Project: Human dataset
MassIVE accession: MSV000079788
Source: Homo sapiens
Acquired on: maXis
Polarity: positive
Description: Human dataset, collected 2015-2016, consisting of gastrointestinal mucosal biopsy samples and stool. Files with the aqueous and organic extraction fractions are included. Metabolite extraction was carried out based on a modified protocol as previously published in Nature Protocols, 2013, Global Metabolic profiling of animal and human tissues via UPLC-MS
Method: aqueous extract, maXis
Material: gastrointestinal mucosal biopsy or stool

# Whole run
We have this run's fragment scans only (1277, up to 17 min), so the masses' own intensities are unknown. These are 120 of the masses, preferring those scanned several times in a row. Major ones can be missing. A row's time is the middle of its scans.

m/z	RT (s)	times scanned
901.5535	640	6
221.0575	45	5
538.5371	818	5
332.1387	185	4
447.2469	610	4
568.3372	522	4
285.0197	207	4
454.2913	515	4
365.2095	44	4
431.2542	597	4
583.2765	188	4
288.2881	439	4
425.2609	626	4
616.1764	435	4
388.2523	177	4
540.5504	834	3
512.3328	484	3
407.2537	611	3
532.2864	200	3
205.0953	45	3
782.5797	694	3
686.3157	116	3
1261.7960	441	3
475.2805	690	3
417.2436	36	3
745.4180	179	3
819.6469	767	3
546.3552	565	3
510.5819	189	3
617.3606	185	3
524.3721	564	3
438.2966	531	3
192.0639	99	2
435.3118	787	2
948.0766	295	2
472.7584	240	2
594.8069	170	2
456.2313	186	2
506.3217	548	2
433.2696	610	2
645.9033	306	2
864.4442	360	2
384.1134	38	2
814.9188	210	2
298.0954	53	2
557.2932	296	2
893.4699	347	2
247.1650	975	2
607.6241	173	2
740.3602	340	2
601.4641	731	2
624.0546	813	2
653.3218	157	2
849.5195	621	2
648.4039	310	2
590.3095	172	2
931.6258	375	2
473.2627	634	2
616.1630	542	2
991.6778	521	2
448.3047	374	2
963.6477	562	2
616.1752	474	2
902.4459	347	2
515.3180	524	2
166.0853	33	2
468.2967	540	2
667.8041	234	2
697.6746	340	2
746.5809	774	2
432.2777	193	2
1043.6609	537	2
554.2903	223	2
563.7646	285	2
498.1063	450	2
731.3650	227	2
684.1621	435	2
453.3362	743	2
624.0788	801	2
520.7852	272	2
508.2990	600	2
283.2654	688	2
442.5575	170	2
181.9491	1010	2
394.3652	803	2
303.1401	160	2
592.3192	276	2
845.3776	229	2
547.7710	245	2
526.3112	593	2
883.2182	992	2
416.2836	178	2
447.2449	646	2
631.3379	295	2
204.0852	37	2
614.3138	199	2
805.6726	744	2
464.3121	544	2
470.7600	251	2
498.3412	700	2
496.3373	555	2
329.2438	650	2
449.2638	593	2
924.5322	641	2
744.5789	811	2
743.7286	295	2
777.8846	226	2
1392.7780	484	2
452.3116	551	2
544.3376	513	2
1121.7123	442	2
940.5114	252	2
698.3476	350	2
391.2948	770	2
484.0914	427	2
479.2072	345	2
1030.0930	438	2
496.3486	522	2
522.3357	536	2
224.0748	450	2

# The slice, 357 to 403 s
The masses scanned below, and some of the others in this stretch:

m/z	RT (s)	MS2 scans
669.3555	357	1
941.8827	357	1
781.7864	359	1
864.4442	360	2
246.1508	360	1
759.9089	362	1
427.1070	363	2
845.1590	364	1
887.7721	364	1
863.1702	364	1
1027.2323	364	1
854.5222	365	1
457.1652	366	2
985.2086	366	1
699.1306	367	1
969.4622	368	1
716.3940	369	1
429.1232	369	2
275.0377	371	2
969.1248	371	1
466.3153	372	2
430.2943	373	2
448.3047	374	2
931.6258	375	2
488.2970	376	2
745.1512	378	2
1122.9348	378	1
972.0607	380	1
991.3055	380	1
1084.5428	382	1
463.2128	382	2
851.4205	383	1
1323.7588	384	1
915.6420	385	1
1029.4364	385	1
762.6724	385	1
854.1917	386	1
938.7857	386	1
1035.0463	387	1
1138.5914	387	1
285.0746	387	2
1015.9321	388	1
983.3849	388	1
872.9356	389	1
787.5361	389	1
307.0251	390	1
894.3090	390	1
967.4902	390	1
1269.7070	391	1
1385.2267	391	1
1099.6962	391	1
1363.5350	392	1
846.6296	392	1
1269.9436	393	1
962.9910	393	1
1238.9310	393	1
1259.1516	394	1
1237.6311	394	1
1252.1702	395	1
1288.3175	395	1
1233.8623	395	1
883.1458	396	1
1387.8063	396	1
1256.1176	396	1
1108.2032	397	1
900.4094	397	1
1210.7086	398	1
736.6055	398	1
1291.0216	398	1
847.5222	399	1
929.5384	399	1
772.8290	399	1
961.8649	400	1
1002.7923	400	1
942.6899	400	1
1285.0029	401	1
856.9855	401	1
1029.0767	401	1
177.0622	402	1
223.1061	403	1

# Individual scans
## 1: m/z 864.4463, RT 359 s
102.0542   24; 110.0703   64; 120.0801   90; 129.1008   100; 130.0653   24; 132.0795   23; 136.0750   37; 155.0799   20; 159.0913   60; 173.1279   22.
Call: By mass alone: 132.0795 C9H10N+, 130.0653 C9H8N+, 102.0542 C4H8NO2+. Possible markers: 130.0653 (indole methylene).

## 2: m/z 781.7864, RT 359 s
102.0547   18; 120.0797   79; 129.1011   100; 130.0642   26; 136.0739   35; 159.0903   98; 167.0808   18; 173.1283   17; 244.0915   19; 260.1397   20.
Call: By mass alone: 159.0903 C10H11N2+, 130.0642 C9H8N+, 102.0547 C4H8NO2+. Possible markers: 159.0903 (tryptophan immonium), 130.0642 (indole methylene).

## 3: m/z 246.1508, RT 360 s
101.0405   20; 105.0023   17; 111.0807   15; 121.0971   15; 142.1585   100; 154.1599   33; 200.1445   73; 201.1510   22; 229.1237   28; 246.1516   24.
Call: Ion formula C12H24NO2S+; adduct and structure open. A better scan would help confirm this.
Annotated peaks:
- 101.0405: C5H9S+
- 111.0807: C7H11O+
- 142.1585: C9H20N+
- 200.1445: C11H22NS+ loss of CH2O2
- 229.1237: C12H21O2S+ loss of NH3
- 246.1516: C12H24NO2S+ (precursor)

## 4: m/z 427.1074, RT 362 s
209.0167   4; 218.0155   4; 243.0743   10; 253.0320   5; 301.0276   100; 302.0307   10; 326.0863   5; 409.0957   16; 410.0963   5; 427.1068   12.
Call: Formula only (level 4): C15H13F3N8O4, [M+H]+.
Annotated peaks:
- 409.0957: C15H12F3N8O3+ loss of H2O
- 427.1068: C15H14F3N8O4+ (precursor)

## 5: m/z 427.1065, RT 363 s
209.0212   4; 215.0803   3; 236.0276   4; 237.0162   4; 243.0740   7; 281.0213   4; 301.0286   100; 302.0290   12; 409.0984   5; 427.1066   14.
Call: Tentative formulas, best first: C16H19N4O10+ 0.08.

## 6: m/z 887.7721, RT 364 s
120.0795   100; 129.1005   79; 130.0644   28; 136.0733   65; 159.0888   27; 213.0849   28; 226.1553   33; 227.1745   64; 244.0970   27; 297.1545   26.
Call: By mass alone: 130.0644 C9H8N+. Possible markers: 130.0644 (indole methylene).

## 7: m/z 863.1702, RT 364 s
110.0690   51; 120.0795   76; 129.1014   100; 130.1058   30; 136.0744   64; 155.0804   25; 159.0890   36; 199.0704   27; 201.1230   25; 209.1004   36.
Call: Unassigned.

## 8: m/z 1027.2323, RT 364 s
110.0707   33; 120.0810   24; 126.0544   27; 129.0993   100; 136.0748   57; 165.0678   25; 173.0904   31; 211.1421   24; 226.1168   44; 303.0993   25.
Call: No confident match or formula.

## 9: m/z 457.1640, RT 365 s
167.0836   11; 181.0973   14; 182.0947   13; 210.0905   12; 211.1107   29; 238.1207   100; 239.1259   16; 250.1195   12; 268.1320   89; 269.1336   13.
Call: No confident match or formula.

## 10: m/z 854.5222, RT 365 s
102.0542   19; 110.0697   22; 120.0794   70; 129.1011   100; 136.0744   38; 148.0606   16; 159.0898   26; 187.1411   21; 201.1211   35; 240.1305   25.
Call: By mass alone: 102.0542 C4H8NO2+.

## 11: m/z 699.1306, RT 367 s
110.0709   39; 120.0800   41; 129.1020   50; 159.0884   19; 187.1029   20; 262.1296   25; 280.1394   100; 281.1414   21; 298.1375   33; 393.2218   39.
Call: Unassigned.

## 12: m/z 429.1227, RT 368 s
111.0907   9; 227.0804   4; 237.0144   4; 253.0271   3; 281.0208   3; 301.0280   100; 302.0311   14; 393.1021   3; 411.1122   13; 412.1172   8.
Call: C17H19F6N2O4+; most likely C17H18F6N2O4 as [M+H]+. No structure assigned. Class: Benzene and substituted derivatives.
Annotated peaks:
- 111.0907: C6H11N2+
- 411.1122: C17H17F6N2O3+ loss of H2O
Ranked candidates for C17H18F6N2O4 [M+H]+:
- O=C(NCC1(O)C=CNCC1)c1cc(OCC(F)(F)F)ccc1OCC(F)(F)F (in silico): 0.07
- O=C(NC1CCCCC1=NO)c1cc(OCC(F)(F)F)ccc1OCC(F)(F)F (in silico): 0.05
- O=C(NCC1CCCC=[N+]1[O-])c1cc(OCC(F)(F)F)ccc1OCC(F)(F)F (in silico): 0.05
- none of these: 0.83

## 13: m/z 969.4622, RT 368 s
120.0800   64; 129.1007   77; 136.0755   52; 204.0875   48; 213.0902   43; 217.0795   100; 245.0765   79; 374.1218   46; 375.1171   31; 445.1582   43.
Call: By mass alone: 136.0755 C8H10NO+. Possible markers: 136.0755 (tyrosine immonium).

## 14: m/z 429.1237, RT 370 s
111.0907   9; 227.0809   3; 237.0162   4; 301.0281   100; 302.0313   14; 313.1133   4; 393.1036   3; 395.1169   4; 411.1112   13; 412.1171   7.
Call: C17H19F6N2O4+; most likely C17H18F6N2O4 as [M+H]+. No structure assigned.
Annotated peaks:
- 111.0907: C6H11N2+
- 411.1112: C17H17F6N2O3+ loss of H2O
Ranked candidates for C17H18F6N2O4 [M+H]+:
- O=C(NCC1(O)C=CNCC1)c1cc(OCC(F)(F)F)ccc1OCC(F)(F)F (in silico): 0.07
- O=C(NC1CCCCC1=NO)c1cc(OCC(F)(F)F)ccc1OCC(F)(F)F (in silico): 0.05
- O=C(NCC1CCCC=[N+]1[O-])c1cc(OCC(F)(F)F)ccc1OCC(F)(F)F (in silico): 0.05
- none of these: 0.83

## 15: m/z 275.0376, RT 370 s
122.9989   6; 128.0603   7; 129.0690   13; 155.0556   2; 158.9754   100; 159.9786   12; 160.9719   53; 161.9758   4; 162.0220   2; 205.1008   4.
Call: Tentative composition C16H13Cl2+.
Annotated peaks:
- 122.9989: C7H4Cl+
- 129.0690: C10H9+
- 158.9754: C7H5Cl2+

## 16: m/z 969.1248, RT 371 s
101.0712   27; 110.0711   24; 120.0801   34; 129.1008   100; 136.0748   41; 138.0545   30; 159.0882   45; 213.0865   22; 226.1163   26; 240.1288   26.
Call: By mass alone: 101.0712 C4H9N2O+.

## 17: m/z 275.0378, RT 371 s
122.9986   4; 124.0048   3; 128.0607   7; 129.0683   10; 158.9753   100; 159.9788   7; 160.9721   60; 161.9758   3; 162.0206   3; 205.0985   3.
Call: Tentative composition C16H13Cl2+.
Annotated peaks:
- 122.9986: C7H4Cl+
- 129.0683: C10H9+
- 158.9753: C7H5Cl2+

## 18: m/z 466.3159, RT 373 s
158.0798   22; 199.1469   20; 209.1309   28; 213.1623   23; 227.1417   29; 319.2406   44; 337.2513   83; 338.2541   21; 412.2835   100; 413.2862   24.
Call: C26H43NO6, seen as [M+H]+. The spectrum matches glycocholic acid, C12(C)CCC(O)CC1CC(O)C1C2CC(O)C2(C)C(C(C)CCC(=O)NCC(=O)O)CCC12 (MSI level 2).
Annotated peaks:
- 158.0798: C7H12NO3+ (*C(C)CCC(=O)NCC(=O)O)
- 199.1469: C15H19+
- 209.1309: C16H17+
- 213.1623: C16H21+
- 227.1417: C16H19O+
- 319.2406: C24H31+
- 337.2513: C24H33O+
- 412.2835: C26H38NO3+ loss of 3 H2O

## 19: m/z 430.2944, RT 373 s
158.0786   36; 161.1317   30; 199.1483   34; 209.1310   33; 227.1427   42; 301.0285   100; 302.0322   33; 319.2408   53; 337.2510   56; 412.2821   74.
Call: Elutes with scan 18, and the two masses fit one molecule, C26H43NO6, as [M+H]+ there and [M+H-2H2O]+ here. So this ion is probably C26H40NO4+.

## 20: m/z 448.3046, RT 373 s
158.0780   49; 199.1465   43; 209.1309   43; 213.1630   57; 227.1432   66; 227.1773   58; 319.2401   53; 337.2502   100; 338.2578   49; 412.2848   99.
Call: Appears at about the same time as scan 18, and together they fit one molecule, C26H43NO6, as [M+H]+ there and [M+H-H2O]+ here. The ion is then C26H42NO5+.
Annotated peaks:
- 199.1465: C15H19+
- 209.1309: C16H17+
- 213.1630: C16H21+
- 227.1432: C16H19O+
- 227.1773: C17H23+
- 319.2401: C24H31+
- 337.2502: C24H33O+
- 338.2578: C24H34O+•
- 412.2848: C26H38NO3+ loss of 2 H2O

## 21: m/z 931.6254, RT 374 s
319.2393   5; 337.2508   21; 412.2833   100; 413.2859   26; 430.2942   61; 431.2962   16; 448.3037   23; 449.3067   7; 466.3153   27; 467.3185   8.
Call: Appears at about the same time as scan 18, and together they fit one molecule, C26H43NO6, as [M+H]+ there and [2M+H]+ here. So this ion is probably C52H87N2O12+.
Annotated peaks:
- 319.2393: C24H31+
- 337.2508: C24H33O+
- 412.2833: C26H38NO3+
- 430.2942: C26H40NO4+
- 448.3037: C26H42NO5+
- 466.3153: C26H44NO6+

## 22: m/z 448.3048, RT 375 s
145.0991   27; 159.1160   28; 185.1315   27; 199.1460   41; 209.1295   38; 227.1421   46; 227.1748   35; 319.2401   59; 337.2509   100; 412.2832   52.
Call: Comes out with scan 18, and together they fit one molecule, C26H43NO6, as [M+H]+ there and [M+H-H2O]+ here. So this ion is probably C26H42NO5+.
Annotated peaks:
- 145.0991: C11H13+
- 159.1160: C12H15+
- 185.1315: C14H17+
- 199.1460: C15H19+
- 227.1421: C16H19O+
- 319.2401: C24H31+
- 337.2509: C24H33O+
- 412.2832: C26H38NO3+ loss of 2 H2O

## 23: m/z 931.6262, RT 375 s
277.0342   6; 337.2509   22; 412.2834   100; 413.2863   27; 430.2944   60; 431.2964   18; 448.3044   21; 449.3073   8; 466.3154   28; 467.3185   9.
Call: Appears at about the same time as scan 18, and together they fit one molecule, C26H43NO6, as [M+H]+ there and [2M+H]+ here. So this ion is probably C52H87N2O12+.
Annotated peaks:
- 277.0342: C13H9O7+
- 337.2509: C24H33O+
- 412.2834: C26H38NO3+
- 430.2944: C26H40NO4+
- 448.3044: C26H42NO5+
- 466.3154: C26H44NO6+

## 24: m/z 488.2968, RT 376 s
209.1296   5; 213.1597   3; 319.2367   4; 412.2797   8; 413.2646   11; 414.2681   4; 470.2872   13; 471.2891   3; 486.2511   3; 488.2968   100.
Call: Elutes with scan 18, and together they fit one molecule, C26H43NO6, as [M+H]+ there and [M+Na]+ here. glycocholic acid, CC(CCC(=O)NCC(=O)O)C1CCC2C3C(O)CC4CC(O)CCC4(C)C3CC(O)C12C or a close isomer (C26H43NO6, [M+Na]+). Class: Steroids and steroid derivatives.
Annotated peaks:
- 413.2646: C24H38NaO4+ loss of C2H5NO2
- 470.2872: C26H41NNaO5+ loss of H2O
- 488.2968: C26H43NNaO6+ (precursor)
Ranked candidates for C26H43NO6 [M+Na]+:
- glycocholic acid, CC(CCC(=O)NCC(=O)O)C1CCC2C3C(O)CC4CC(O)CCC4(C)C3CC(O)C12C: 0.30
- CC(CCC(=O)NCC(=O)O)C1CCC2C3(O)CCC4CC(O)CCC4(C)C3CC(O)C12C: 0.08
- glycohyocholic acid, CC(CCC(=O)NCC(=O)O)C1CCC2C3C(O)C(O)C4CC(O)CCC4(C)C3CCC12C: 0.05
- CC(CCC(=O)NCC(=O)O)C1CCC2C3CC(O)C4CC(O)CCC4(C)C3CC(O)C12C: 0.04
- none of these: 0.53

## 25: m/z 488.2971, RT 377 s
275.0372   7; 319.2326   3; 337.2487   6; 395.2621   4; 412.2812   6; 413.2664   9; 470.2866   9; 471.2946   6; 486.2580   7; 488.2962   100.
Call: Elutes with scan 18, and together they fit one molecule, C26H43NO6, as [M+H]+ there and [M+Na]+ here. Tentatively glycocholic acid, CC(CCC(=O)NCC(=O)O)C1CCC2C3C(O)CC4CC(O)CCC4(C)C3CC(O)C12C or a related isomer (C26H43NO6, [M+Na]+).

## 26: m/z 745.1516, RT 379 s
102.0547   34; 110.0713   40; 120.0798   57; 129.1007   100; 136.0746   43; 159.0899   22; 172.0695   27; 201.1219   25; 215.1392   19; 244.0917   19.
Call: By mass alone: 172.0695 C6H10N3O3+, 102.0547 C4H8NO2+.

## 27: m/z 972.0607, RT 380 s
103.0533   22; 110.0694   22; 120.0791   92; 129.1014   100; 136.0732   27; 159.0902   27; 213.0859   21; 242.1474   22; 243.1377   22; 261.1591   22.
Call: By mass alone: 159.0902 C10H11N2+, 103.0533 C8H7+. Possible markers: 159.0902 (tryptophan immonium).

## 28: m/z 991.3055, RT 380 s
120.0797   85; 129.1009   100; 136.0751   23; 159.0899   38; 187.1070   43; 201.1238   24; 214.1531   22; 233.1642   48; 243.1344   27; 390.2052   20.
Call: No annotation.

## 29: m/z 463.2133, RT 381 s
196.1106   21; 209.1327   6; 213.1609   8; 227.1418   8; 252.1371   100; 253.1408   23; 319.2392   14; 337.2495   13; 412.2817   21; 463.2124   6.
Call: C28H31ClN2O2, seen as [M+H]+; assigned to desmethyl loperamide, CNC(=O)C(CCN1CCC(O)(c2ccc(Cl)cc2)CC1)(c1ccccc1)c1ccccc1.
Annotated peaks:
- 196.1106: C14H14N+
- 209.1327: C16H17+
- 213.1609: C16H21+
- 227.1418: C16H19O+
- 252.1371: C17H18NO+ (*CCC(C(=O)NC)(c1ccccc1)c1ccccc1)
- 319.2392: C24H31+
- 463.2124: C28H32ClN2O2+ (precursor)
Ranked candidates for C28H31ClN2O2 [M+H]+:
- desmethyl loperamide, CNC(=O)C(CCN1CCC(O)(c2ccc(Cl)cc2)CC1)(c1ccccc1)c1ccccc1: 0.94
- none of these: 0.06

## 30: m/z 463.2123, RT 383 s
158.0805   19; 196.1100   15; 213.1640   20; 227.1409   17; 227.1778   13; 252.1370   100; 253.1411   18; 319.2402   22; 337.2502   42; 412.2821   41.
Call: C28H31ClN2O2, seen as [M+H]+; assigned to desmethyl loperamide, CNC(=O)C(CCN1CCC(O)(c2ccc(Cl)cc2)CC1)(c1ccccc1)c1ccccc1.
Annotated peaks:
- 213.1640: C16H21+
- 227.1409: C16H19O+
- 227.1778: C17H23+
- 252.1370: C17H18NO+ (*CCC(C(=O)NC)(c1ccccc1)c1ccccc1)
- 319.2402: C24H31+
Ranked candidates for C28H31ClN2O2 [M+H]+:
- desmethyl loperamide, CNC(=O)C(CCN1CCC(O)(c2ccc(Cl)cc2)CC1)(c1ccccc1)c1ccccc1: 0.92
- none of these: 0.08

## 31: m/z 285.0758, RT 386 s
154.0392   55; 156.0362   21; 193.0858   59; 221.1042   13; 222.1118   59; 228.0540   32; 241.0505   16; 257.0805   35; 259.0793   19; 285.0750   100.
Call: Neutral losses: CO to 257.0805.

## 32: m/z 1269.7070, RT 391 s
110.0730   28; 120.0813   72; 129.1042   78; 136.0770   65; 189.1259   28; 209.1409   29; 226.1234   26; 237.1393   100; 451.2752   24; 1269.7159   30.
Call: Not annotated.

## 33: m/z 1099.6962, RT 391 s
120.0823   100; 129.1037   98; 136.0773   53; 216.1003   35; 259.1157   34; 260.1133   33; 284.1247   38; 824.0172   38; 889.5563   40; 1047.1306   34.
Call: Tentative composition C54H105N2O16P2+. This ion alone may not settle the call.
Annotated peaks:
- 216.1003: C13H14NO2+
- 259.1157: C12H19O6+

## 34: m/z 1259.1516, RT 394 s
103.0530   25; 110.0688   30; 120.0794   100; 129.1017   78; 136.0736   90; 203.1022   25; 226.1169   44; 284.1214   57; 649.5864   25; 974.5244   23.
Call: Unknown.

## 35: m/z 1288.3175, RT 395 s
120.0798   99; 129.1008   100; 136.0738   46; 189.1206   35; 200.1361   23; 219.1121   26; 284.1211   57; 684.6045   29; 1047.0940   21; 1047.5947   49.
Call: Not annotated.

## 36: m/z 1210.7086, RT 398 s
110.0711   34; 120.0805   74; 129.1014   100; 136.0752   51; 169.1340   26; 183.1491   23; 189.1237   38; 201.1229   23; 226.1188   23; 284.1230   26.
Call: No annotation.

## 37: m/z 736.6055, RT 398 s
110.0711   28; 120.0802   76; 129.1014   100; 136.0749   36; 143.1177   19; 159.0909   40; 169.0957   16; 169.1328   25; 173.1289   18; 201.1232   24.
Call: By mass alone: 143.1177 C7H15N2O+.

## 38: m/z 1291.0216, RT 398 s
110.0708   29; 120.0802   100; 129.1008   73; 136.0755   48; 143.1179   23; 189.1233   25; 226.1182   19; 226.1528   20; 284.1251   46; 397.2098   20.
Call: By mass alone: 143.1179 C7H15N2O+, 136.0755 C8H10NO+. Possible markers: 136.0755 (tyrosine immonium).

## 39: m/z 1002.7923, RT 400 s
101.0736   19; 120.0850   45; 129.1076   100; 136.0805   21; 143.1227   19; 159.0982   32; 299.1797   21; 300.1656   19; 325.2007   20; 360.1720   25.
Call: Not annotated.

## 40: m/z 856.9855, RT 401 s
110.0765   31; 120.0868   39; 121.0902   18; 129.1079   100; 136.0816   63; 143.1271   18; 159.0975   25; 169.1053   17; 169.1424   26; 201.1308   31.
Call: By mass alone: 143.1271 C6H15N4+.

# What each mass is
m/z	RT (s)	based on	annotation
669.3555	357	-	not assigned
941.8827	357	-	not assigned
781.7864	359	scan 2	not assigned
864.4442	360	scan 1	not assigned
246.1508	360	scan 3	probably C12H24NO2S+
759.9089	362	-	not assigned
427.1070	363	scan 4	probably C15H13F3N8O4 [M+H]+
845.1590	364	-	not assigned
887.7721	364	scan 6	not assigned
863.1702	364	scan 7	not assigned
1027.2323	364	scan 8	not assigned
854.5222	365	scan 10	not assigned
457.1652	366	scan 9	not assigned
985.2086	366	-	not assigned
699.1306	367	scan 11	not assigned
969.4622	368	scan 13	not assigned
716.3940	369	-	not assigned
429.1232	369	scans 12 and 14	probably C17H18F6N2O4 [M+H]+
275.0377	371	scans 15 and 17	tentatively C16H13Cl2+
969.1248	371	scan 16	not assigned
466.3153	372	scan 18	putatively glycocholic acid, C26H43NO6 [M+H]+
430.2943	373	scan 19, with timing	probably [M+H-2H2O]+ of the molecule that gives 466.3153 (putatively glycocholic acid)
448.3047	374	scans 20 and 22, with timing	probably [M+H-H2O]+ of the molecule that gives 466.3153 (putatively glycocholic acid)
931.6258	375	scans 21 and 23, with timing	probably [2M+H]+ of the molecule that gives 466.3153 (putatively glycocholic acid)
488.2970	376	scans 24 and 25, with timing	probably [M+Na]+ of the molecule that gives 466.3153 (putatively glycocholic acid)
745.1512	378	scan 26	not assigned
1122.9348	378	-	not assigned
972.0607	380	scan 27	not assigned
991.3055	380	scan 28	not assigned
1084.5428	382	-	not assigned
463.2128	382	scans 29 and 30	desmethyl loperamide, C28H31ClN2O2 [M+H]+
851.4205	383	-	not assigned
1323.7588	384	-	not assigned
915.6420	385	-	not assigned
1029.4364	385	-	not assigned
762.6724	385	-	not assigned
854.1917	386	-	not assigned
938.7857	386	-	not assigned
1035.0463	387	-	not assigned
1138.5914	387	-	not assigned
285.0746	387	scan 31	not assigned
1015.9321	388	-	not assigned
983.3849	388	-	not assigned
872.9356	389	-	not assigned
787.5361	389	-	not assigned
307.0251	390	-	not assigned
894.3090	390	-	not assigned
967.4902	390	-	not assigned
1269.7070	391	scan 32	not assigned
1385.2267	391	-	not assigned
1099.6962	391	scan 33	tentatively C54H105N2O16P2+
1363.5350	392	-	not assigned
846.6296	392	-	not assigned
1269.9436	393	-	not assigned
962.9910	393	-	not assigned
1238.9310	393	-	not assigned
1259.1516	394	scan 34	not assigned
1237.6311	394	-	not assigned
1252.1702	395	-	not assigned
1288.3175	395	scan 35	not assigned
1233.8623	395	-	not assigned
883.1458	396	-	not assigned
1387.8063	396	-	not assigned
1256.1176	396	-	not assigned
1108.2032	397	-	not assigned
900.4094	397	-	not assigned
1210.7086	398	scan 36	not assigned
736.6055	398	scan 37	not assigned
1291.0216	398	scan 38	not assigned
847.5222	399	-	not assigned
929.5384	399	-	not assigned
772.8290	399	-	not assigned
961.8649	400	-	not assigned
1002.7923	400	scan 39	not assigned
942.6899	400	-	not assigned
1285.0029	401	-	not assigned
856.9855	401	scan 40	not assigned
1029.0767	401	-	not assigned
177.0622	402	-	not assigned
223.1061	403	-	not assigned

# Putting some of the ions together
- At 372 s, 5 masses probably come from one molecule, putatively glycocholic acid (C26H43NO6): 466.3153 [M+H]+, 488.2970 [M+Na]+, 448.3047 [M+H-H2O]+, 430.2943 [M+H-2H2O]+ and 931.6258 [2M+H]+.